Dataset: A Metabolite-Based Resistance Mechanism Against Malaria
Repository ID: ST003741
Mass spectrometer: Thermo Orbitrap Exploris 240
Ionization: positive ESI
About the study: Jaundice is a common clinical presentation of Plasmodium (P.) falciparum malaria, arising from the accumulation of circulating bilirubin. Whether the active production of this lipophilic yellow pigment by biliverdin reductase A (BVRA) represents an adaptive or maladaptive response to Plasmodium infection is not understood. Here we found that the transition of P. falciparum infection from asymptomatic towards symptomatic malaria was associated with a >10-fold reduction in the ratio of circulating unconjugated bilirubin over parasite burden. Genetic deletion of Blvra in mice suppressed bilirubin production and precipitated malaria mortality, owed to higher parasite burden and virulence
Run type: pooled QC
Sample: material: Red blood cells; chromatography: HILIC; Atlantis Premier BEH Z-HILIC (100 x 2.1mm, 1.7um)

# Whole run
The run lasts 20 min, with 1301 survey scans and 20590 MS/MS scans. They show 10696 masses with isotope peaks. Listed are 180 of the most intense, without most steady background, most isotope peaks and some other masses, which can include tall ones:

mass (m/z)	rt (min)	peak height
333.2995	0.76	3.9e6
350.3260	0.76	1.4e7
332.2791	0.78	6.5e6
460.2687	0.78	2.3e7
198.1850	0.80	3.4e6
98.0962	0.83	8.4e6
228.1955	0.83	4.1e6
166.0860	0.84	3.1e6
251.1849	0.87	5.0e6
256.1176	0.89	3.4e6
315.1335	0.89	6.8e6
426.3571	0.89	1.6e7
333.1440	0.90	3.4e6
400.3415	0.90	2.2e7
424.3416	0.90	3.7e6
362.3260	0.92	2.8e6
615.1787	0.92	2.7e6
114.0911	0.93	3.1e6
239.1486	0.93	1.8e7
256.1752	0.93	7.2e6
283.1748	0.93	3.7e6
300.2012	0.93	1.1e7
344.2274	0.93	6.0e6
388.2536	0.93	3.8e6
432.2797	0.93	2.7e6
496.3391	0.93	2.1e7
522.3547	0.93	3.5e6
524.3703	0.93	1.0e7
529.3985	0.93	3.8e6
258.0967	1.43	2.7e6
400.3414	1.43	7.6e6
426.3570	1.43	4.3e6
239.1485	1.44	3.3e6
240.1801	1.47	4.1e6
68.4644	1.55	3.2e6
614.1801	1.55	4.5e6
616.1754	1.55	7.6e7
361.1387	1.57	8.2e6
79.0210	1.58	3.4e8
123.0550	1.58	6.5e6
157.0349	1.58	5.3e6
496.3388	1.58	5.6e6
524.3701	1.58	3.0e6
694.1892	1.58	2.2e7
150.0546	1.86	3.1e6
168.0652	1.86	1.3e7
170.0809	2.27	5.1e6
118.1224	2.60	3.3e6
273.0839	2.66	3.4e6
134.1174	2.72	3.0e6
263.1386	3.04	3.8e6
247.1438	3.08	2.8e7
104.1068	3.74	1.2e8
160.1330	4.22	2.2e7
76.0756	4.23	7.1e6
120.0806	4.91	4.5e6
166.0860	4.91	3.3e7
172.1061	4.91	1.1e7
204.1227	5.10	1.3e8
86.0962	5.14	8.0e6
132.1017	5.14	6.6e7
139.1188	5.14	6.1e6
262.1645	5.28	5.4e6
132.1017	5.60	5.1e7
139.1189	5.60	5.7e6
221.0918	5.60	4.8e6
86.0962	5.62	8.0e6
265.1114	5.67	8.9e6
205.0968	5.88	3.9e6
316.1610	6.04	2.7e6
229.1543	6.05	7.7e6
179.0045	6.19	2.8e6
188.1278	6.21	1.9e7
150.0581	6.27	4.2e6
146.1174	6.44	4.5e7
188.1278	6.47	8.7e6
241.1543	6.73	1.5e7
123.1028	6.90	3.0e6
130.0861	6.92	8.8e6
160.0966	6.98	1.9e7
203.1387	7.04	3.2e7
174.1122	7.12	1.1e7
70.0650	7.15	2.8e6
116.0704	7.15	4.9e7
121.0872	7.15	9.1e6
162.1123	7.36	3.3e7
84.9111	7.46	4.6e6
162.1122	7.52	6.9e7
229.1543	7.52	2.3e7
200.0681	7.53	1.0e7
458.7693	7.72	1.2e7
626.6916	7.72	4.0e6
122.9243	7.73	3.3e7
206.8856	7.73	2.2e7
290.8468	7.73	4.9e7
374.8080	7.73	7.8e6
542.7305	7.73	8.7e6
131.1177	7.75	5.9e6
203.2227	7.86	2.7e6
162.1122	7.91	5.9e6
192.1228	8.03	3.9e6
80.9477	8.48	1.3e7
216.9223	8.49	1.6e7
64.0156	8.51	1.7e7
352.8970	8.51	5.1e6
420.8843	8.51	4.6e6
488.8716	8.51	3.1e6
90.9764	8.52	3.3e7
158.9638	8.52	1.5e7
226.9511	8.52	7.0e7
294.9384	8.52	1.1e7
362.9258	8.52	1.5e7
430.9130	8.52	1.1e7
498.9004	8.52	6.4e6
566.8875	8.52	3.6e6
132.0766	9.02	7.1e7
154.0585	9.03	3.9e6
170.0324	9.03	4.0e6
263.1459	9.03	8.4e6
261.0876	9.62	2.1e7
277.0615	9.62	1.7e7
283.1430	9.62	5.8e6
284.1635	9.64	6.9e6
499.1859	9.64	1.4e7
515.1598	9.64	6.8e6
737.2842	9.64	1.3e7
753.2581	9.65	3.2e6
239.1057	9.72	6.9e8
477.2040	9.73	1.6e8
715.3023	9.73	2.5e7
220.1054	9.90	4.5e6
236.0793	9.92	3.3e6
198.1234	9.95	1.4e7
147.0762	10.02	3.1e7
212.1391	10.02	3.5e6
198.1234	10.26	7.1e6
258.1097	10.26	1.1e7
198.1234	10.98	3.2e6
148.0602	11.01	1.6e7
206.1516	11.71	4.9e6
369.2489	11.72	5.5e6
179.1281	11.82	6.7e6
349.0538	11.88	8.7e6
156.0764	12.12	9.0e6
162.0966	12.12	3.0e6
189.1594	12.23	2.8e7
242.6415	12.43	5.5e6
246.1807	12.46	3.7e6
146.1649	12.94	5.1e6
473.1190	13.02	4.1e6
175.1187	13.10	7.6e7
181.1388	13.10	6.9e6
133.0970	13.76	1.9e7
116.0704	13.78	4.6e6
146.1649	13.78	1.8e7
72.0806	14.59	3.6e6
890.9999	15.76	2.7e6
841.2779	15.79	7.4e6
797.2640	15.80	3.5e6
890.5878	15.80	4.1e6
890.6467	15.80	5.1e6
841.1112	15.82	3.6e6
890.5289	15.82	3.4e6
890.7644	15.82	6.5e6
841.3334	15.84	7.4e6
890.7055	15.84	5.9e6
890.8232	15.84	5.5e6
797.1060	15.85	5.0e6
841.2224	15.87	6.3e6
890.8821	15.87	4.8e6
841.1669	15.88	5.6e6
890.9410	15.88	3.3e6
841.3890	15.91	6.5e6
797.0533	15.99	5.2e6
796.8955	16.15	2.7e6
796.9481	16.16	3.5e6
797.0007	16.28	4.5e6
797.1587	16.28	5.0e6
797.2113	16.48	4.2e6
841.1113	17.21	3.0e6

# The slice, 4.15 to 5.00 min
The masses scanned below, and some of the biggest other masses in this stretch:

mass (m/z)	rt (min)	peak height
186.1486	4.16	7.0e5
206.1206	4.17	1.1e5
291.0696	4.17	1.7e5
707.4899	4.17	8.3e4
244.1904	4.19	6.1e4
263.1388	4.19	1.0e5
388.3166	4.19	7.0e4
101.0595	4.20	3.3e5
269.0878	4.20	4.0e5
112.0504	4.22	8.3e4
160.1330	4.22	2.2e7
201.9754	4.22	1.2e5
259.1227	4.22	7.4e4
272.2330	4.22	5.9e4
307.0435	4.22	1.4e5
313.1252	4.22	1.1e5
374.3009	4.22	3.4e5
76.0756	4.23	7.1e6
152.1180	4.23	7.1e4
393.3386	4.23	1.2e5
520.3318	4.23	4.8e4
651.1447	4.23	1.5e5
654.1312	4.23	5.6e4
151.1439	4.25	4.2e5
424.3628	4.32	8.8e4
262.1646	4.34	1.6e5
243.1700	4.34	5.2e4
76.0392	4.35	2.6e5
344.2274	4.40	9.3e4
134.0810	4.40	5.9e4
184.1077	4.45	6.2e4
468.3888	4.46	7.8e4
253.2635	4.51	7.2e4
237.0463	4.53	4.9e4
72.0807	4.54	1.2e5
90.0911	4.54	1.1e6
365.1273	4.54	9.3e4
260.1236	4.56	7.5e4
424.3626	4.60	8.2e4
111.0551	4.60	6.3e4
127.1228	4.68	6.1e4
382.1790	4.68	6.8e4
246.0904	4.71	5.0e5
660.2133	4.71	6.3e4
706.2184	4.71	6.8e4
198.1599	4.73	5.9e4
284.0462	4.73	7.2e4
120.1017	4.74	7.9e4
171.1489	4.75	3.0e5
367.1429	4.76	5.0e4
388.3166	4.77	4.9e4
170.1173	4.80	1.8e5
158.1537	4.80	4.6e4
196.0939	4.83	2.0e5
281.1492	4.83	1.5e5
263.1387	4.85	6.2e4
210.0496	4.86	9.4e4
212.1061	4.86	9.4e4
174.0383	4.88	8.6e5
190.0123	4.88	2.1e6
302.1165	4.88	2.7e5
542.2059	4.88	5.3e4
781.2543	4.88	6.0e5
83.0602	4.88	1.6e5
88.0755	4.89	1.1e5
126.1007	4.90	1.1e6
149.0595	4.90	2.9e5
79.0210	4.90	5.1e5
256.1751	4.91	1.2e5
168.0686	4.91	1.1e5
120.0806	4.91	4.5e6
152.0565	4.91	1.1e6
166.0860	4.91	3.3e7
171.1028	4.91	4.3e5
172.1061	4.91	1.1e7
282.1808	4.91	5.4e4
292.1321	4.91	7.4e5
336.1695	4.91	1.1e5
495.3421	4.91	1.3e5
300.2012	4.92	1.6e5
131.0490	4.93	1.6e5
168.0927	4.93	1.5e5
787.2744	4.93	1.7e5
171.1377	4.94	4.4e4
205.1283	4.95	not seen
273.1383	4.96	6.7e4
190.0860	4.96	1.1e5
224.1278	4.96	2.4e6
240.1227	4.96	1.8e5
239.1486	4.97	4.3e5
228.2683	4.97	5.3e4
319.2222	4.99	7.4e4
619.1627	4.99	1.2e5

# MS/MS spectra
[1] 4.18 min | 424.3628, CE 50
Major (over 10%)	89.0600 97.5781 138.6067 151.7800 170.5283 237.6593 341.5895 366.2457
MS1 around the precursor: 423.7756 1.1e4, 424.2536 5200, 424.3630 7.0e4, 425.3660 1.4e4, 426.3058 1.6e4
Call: Ion formula probably C22H50NO6+. A better scan would help confirm this. Much of the strong signal is not assigned to this ion.

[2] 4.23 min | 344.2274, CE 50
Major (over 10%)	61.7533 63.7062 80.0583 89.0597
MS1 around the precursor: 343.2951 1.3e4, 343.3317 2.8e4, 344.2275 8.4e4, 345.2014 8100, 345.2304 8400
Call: Ion formula probably C14H34NO8+. A better scan would help confirm this. Much of the strong signal is not assigned to this ion.

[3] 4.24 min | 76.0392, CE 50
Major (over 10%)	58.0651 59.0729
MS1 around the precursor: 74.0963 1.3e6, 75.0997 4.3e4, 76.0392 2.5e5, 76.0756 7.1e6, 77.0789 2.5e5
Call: Ion formula C2H6NO2+; adduct and structure open. Much of the strong signal is not assigned to this ion. The spectrum may be mixed.

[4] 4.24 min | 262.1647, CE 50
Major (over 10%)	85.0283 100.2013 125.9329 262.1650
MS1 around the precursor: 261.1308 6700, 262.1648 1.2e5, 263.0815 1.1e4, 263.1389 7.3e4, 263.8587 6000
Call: Ion formula C12H24NO5+; adduct and structure open. A better scan would help confirm this.
Fragment ions: m/z 262.1650 C12H24NO5+ (precursor); m/z 85.0283 C4H5O2+

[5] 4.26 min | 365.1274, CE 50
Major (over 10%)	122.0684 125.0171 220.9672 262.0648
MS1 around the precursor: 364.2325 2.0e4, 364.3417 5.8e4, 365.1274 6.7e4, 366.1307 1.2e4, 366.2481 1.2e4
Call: Ion C16H21N4O4S+, likely [M+H]+ of C16H20N4O4S; structure open. A better scan would help confirm this.
Fragment ions: m/z 262.0648 C12H12N3O2S+; m/z 125.0171 C5H5N2S+
Chance of each structure for C16H20N4O4S [M+H]+: Hydroxytorasemide, CC(C)NC(=O)NS(=O)(=O)c1cnccc1Nc1cccc(CO)c1 0.22; 4'-hydroxy torasemide, Cc1cc(Nc2ccncc2S(=O)(=O)NC(=O)NC(C)C)ccc1O 0.15; something else 0.63

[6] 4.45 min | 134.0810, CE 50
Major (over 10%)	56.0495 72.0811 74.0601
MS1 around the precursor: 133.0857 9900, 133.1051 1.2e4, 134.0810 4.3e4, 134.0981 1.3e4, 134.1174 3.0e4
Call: Ion C5H12NO3+, likely [M+H]+ of C5H11NO3; structure open.
Fragment ions: m/z 74.0601 C3H8NO+; m/z 72.0811 C4H10N+; m/z 56.0495 C3H6N+

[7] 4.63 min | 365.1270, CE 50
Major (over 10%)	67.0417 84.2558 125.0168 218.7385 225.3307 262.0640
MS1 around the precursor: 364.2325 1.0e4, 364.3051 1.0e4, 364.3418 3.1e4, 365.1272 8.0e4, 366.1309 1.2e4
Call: Ion C16H21N4O4S+, likely [M+H]+ of C16H20N4O4S; structure open.
Fragment ions: m/z 262.0640 C12H12N3O2S+; m/z 125.0168 C5H5N2S+
Chance of each structure for C16H20N4O4S [M+H]+: Hydroxytorasemide, CC(C)NC(=O)NS(=O)(=O)c1cnccc1Nc1cccc(CO)c1 0.27; 4'-hydroxy torasemide, Cc1cc(Nc2ccncc2S(=O)(=O)NC(=O)NC(C)C)ccc1O 0.18; something else 0.55

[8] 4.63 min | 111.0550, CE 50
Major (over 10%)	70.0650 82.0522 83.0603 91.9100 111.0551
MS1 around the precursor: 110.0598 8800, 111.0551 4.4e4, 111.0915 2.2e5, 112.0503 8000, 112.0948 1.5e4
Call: Ion C5H7N2O+, likely [M+H]+ of C5H6N2O; structure open. The spectrum may be mixed.

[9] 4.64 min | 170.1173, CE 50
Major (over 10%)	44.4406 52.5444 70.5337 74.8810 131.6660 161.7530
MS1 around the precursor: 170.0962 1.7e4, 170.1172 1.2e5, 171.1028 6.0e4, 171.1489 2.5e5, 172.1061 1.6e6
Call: Ion formula C9H16NO2+; adduct and structure open. A better scan would help confirm this. Much of the strong signal is not assigned to this ion.

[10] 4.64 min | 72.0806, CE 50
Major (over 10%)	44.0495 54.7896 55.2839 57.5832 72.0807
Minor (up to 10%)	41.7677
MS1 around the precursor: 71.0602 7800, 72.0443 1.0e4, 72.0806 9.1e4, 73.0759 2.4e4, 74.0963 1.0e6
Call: Ion formula C4H10N+; adduct and structure open. A better scan would help confirm this.

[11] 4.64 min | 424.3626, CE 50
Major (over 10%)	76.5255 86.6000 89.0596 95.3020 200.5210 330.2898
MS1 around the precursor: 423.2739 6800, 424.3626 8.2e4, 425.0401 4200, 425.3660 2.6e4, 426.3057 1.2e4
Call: Ion formula probably C22H50NO6+. A better scan would help confirm this. Much of the strong signal is not assigned to this ion.

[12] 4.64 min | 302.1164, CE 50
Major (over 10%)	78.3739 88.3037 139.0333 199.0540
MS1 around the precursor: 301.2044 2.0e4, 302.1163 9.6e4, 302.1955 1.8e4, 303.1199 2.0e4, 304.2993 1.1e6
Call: Ion C12H20N3O4S+, likely [M+H]+ of C12H19N3O4S; structure open. A better scan would help confirm this.
Fragment ions: m/z 199.0540 C8H11N2O2S+; m/z 139.0333 C6H7N2S+
Chance of each structure for C12H19N3O4S [M+H]+: COC(=O)CSc1ncc(CC(C(=O)[O-])[N+](C)(C)C)[nH]1 (in silico) 0.14; something else 0.86

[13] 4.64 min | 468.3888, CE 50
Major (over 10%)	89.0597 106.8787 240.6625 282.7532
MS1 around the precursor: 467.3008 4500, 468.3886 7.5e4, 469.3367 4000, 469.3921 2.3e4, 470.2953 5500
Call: Ion formula probably C24H54NO7+. A better scan would help confirm this. Much of the strong signal is not assigned to this ion.

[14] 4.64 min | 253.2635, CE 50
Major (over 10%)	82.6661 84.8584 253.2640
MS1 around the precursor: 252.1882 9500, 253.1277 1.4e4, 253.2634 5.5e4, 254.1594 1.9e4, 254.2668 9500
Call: Ion formula C16H33N2+; adduct and structure open. A better scan would help confirm this.

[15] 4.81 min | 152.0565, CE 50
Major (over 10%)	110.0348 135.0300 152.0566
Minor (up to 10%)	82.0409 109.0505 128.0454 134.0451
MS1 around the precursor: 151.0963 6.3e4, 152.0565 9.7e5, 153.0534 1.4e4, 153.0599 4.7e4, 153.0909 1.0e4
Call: guanine, C5H5N5O, [M+H]+, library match (level 2). SMILES Nc1nc(O)c2[nH]cnc2n1.
Fragment ions: m/z 152.0566 C5H6N5O+ (precursor); m/z 135.0300 C5H3N4O+; m/z 134.0451 C5H4N5+; m/z 110.0348 C4H4N3O+; m/z 109.0505 C4H5N4+

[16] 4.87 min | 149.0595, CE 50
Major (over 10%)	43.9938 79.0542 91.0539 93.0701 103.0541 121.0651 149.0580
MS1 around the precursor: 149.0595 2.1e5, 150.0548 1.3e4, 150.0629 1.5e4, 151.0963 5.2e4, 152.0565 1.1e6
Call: Ion formula C9H9O2+; adduct and structure open.
Fragment ions: m/z 149.0580 C9H9O2+ (precursor); m/z 121.0651 C8H9O+; m/z 103.0541 C8H7+; m/z 93.0701 C7H9+; m/z 91.0539 C7H7+; m/z 79.0542 C6H7+

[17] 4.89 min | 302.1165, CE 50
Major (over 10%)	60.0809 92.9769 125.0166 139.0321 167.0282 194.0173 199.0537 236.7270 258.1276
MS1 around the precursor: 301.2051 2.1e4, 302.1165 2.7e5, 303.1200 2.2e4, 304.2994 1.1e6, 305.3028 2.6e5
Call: Ion C12H20N3O4S+, likely [M+H]+ of C12H19N3O4S; structure open. Likely class: Carboxylic acids and derivatives.
Fragment ions: m/z 258.1276 C11H20N3O2S+; m/z 199.0537 C8H11N2O2S+; m/z 167.0282 C7H7N2OS+; m/z 139.0321 C6H7N2S+; m/z 125.0166 C5H5N2S+; m/z 60.0809 C3H10N+
Chance of each structure for C12H19N3O4S [M+H]+: COC(=O)CSc1ncc(CC(C(=O)[O-])[N+](C)(C)C)[nH]1 (in silico) 0.20; something else 0.80

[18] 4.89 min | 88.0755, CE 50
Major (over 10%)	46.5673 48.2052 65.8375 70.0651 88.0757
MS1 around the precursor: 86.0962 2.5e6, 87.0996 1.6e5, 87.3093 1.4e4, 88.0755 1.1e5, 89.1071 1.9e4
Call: Ion C4H10NO+, likely [M+H]+ of C4H9NO; structure open. A better scan would help confirm this.
Fragment ions: m/z 88.0757 C4H10NO+ (precursor); m/z 70.0651 C4H8N+
Chance of each structure for C4H9NO [M+H]+: Dimethylacetamide, CC(=O)N(C)C 0.22; 3-aminobutan-2-one, CC(=O)C(C)N 0.06; pyrrolidin-3-ol, OC1CCNC1 0.03; 2-(1-Aziridinyl)ethanol, OCCN1CC1 0.03; something else 0.66

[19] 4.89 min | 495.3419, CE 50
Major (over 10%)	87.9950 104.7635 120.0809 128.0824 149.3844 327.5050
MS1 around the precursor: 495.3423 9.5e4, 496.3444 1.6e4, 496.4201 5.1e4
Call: Ion formula probably C27H47N2O6+. A better scan would help confirm this.
Fragment ions: m/z 120.0809 C8H10N+

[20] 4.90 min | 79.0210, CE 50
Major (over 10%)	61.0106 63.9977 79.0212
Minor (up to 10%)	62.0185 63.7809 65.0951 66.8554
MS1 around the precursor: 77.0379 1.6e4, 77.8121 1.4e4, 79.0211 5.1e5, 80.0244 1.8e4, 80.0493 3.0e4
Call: Best structure, with high confidence: Dimethyl sulfoxide, C[S+](C)[O-] (C2H6OS, [M+H]+).
Fragment ions: m/z 79.0212 C2H7OS+ (precursor); m/z 61.0106 C2H5S+
Chance of each structure for C2H6OS [M+H]+: Dimethyl sulfoxide, C[S+](C)[O-] 0.90; something else 0.10

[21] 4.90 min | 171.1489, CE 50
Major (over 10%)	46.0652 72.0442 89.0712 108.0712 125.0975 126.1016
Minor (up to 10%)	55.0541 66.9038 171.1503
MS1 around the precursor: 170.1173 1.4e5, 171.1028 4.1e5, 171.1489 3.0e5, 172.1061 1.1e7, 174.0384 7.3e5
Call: Ion formula C9H19N2O+; adduct and structure open. A better scan would help confirm this. The spectrum may be mixed.

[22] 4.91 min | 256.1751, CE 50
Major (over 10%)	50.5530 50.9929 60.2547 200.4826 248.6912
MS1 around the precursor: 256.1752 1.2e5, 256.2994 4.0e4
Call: Ion formula probably C10H26NO6+. A better scan would help confirm this. Much of the strong signal is not assigned to this ion.

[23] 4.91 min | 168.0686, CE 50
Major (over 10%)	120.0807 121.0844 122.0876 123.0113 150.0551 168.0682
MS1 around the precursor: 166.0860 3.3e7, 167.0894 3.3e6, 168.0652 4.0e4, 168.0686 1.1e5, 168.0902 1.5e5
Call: No formula scored well. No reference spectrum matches. The spectrum may be mixed.

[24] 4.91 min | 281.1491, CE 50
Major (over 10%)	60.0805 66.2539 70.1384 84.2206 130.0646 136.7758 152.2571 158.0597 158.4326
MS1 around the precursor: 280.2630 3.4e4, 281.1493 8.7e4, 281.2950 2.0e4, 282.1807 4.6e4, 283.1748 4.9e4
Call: Ion formula probably C14H21N2O4+. Another ion of the same compound would help confirm this. Much of the strong signal is not assigned to this ion.

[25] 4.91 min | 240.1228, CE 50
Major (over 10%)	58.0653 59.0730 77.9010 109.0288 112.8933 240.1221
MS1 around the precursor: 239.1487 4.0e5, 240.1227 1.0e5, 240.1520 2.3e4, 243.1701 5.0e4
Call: Ion formula probably C12H18NO4+.
Fragment ions: m/z 240.1221 C12H18NO4+ (precursor); m/z 109.0288 C6H5O2+; m/z 58.0653 C3H8N+

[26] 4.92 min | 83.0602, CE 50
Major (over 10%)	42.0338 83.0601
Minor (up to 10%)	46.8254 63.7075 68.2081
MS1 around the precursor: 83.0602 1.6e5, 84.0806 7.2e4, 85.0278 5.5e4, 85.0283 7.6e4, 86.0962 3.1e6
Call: Ion formula C4H7N2+; adduct and structure open. A better scan would help confirm this.
Fragment ions: m/z 83.0601 C4H7N2+ (precursor); m/z 42.0338 C2H4N+

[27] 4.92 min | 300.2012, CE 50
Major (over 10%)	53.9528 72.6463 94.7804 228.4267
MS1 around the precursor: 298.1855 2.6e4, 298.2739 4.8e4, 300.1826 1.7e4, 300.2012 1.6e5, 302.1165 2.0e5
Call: Ion formula C12H30NO7+; adduct and structure open. A better scan would help confirm this. Much of the strong signal is not assigned to this ion.

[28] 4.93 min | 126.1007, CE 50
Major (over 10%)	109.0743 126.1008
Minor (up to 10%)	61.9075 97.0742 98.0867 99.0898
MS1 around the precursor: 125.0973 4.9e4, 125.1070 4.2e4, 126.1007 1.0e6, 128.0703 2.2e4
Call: Precursor loses NH3 to 109.0743, HCN to 99.0898. No formula scored well. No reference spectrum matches.

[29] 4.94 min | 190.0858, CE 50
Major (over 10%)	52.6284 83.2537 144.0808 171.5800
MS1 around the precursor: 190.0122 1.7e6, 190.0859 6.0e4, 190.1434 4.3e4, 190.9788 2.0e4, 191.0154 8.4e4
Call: Ion formula C11H12NO2+; adduct and structure open. A better scan would help confirm this. Much of the strong signal is not assigned to this ion. The spectrum may be mixed.

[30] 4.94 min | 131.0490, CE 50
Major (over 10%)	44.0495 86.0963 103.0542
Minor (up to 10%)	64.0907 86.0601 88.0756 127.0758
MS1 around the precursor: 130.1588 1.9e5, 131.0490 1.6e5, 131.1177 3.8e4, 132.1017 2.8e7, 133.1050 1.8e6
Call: Precursor loses CO to 103.0542. By mass alone: 103.0542 C8H7+. No formula scored well. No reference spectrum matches.

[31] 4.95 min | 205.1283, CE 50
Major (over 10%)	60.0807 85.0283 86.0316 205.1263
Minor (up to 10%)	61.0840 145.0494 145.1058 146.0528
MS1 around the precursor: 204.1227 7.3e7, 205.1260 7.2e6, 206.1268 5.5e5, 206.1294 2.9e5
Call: By mass alone: 60.0807 C3H10N+. No formula scored well. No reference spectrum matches.

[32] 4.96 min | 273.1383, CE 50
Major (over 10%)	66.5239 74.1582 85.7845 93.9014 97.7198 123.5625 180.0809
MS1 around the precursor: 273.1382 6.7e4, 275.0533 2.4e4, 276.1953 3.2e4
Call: Ion formula C19H17N2+; adduct and structure open. A better scan would help confirm this. Much of the strong signal is not assigned to this ion.

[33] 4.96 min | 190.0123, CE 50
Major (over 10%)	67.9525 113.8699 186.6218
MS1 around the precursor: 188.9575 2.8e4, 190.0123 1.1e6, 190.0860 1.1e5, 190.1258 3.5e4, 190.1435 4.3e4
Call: Comes out with scan 15, and the two masses fit one molecule, C5H5N5O, as [M+H]+ there and [M+K]+ here. The ion is then C5H5KN5O+.

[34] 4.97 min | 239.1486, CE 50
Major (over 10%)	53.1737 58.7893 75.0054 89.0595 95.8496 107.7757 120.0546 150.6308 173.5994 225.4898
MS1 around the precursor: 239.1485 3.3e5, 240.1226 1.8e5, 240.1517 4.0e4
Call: Tentatively pentaethylene glycol, OCCOCCOCCOCCOCCO (C10H22O6, [M+H]+). Much of the strong signal is not assigned to this ion.

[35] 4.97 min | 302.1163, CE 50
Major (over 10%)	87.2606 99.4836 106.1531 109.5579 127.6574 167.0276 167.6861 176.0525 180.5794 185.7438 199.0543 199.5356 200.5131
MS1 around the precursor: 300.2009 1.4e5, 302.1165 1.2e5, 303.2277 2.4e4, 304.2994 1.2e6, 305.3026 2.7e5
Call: Ion formula probably C12H20N3O4S+. Much of the strong signal is not assigned to this ion.

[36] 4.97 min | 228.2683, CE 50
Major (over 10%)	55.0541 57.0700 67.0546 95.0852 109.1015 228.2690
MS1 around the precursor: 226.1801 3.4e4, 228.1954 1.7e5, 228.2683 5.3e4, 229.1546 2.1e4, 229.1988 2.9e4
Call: Ion formula probably C15H34N+. The spectrum may be mixed.

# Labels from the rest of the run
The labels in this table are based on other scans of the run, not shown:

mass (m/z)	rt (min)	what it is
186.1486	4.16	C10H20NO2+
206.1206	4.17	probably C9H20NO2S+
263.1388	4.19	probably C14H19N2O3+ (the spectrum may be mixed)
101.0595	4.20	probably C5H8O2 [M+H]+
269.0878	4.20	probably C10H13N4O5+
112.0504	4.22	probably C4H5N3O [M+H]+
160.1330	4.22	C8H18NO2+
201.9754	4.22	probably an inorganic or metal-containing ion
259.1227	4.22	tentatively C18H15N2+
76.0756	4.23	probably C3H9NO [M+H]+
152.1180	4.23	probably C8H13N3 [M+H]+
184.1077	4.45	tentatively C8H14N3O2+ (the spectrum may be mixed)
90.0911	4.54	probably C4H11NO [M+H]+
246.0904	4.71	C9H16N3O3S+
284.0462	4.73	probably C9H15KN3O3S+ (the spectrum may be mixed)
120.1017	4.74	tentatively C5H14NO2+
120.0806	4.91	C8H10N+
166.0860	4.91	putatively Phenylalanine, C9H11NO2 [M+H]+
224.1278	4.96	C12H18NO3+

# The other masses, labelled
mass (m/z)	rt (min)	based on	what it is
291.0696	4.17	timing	probably [M+Na]+ of the molecule that gives 269.0878 (C10H12N4O5)
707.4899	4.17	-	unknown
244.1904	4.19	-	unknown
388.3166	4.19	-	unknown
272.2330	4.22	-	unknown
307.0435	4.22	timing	probably [M+K]+ of the molecule that gives 269.0878 (C10H12N4O5)
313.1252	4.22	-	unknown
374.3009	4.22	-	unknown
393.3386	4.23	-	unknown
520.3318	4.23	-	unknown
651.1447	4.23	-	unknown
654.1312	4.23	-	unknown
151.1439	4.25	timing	probably [2M+H]+ of the molecule that gives 76.0756 (C3H9NO)
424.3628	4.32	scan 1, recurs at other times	tentatively C22H50NO6+ (the spectrum may be mixed) (perhaps background, or a peak's tail)
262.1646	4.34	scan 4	probably C12H24NO5+
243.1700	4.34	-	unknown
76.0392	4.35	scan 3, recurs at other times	probably C2H6NO2+ (the spectrum may be mixed) (perhaps background, or a peak's tail)
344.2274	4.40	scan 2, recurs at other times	tentatively C14H34NO8+ (the spectrum may be mixed) (perhaps background, or a peak's tail)
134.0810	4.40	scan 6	probably C5H11NO3 [M+H]+
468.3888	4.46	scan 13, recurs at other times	tentatively C24H54NO7+ (the spectrum may be mixed) (perhaps background, or a peak's tail)
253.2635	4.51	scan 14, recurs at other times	probably C16H33N2+ (perhaps background, or a peak's tail)
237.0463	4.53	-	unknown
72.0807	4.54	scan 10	probably C4H10N+
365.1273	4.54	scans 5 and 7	probably C16H20N4O4S [M+H]+
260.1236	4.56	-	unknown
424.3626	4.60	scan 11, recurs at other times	tentatively C22H50NO6+ (the spectrum may be mixed) (perhaps background, or a peak's tail)
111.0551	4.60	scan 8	probably C5H6N2O [M+H]+ (the spectrum may be mixed)
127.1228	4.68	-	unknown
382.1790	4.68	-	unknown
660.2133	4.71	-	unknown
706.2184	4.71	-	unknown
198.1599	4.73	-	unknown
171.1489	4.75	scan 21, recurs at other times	probably C9H19N2O+ (the spectrum may be mixed) (perhaps background, or a peak's tail)
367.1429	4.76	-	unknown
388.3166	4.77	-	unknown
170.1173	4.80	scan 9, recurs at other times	probably C9H16NO2+ (the spectrum may be mixed) (perhaps background, or a peak's tail)
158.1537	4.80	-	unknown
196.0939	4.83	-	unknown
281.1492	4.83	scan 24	tentatively C14H21N2O4+ (the spectrum may be mixed)
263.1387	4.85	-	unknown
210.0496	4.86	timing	probably [M+2Na-H]+ of the molecule that gives 166.0860 (putatively Phenylalanine)
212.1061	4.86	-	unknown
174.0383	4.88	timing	probably [M+Na]+ of the molecule that gives 152.0565 (putatively guanine)
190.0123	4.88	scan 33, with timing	probably [M+K]+ of the molecule that gives 152.0565 (putatively guanine)
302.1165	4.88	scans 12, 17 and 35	probably C12H19N3O4S [M+H]+
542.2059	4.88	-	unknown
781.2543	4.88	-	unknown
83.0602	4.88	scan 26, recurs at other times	probably C4H7N2+ (perhaps background, or a peak's tail)
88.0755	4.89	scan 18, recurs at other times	probably C4H9NO [M+H]+ (perhaps background, or a peak's tail)
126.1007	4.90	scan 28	unknown
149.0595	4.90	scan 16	C9H9O2+
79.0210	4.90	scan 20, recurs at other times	Dimethyl sulfoxide, C2H6OS [M+H]+, usually a lab contaminant (perhaps background, or a peak's tail)
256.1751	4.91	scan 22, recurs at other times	tentatively C10H26NO6+ (the spectrum may be mixed) (perhaps background, or a peak's tail)
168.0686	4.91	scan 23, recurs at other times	unknown (perhaps background, or a peak's tail)
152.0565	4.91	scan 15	putatively guanine, C5H5N5O [M+H]+
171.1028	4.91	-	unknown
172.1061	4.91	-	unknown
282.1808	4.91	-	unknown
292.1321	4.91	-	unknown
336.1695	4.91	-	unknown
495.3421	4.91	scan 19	tentatively C27H47N2O6+
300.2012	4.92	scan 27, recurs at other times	probably C12H30NO7+ (the spectrum may be mixed) (perhaps background, or a peak's tail)
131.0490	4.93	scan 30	unknown
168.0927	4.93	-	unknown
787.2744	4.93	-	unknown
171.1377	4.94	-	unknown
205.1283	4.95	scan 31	unknown
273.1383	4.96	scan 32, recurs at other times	probably C19H17N2+ (the spectrum may be mixed) (perhaps background, or a peak's tail)
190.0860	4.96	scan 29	probably C11H12NO2+ (the spectrum may be mixed)
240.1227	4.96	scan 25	tentatively C12H18NO4+
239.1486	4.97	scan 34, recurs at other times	tentatively pentaethylene glycol, C10H22O6 [M+H]+ (the spectrum may be mixed), usually a lab contaminant (perhaps background, or a peak's tail)
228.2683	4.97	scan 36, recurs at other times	tentatively C15H34N+ (the spectrum may be mixed) (perhaps background, or a peak's tail)
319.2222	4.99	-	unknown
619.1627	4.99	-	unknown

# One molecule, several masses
- At 4.20 min, 3 masses probably come from one molecule, C10H12N4O5: 269.0878 [M+H]+, 291.0696 [M+Na]+ and 307.0435 [M+K]+.
- At 4.23 min, 2 masses probably come from one molecule, C3H9NO: 76.0756 [M+H]+ and 151.1439 [2M+H]+.
- At 4.91 min, 3 masses probably come from one molecule, putatively guanine (C5H5N5O): 152.0565 [M+H]+, 174.0383 [M+Na]+ and 190.0123 [M+K]+.
- At 4.91 min, 2 masses probably come from one molecule, putatively Phenylalanine (C9H11NO2): 166.0860 [M+H]+ and 210.0496 [M+2Na-H]+.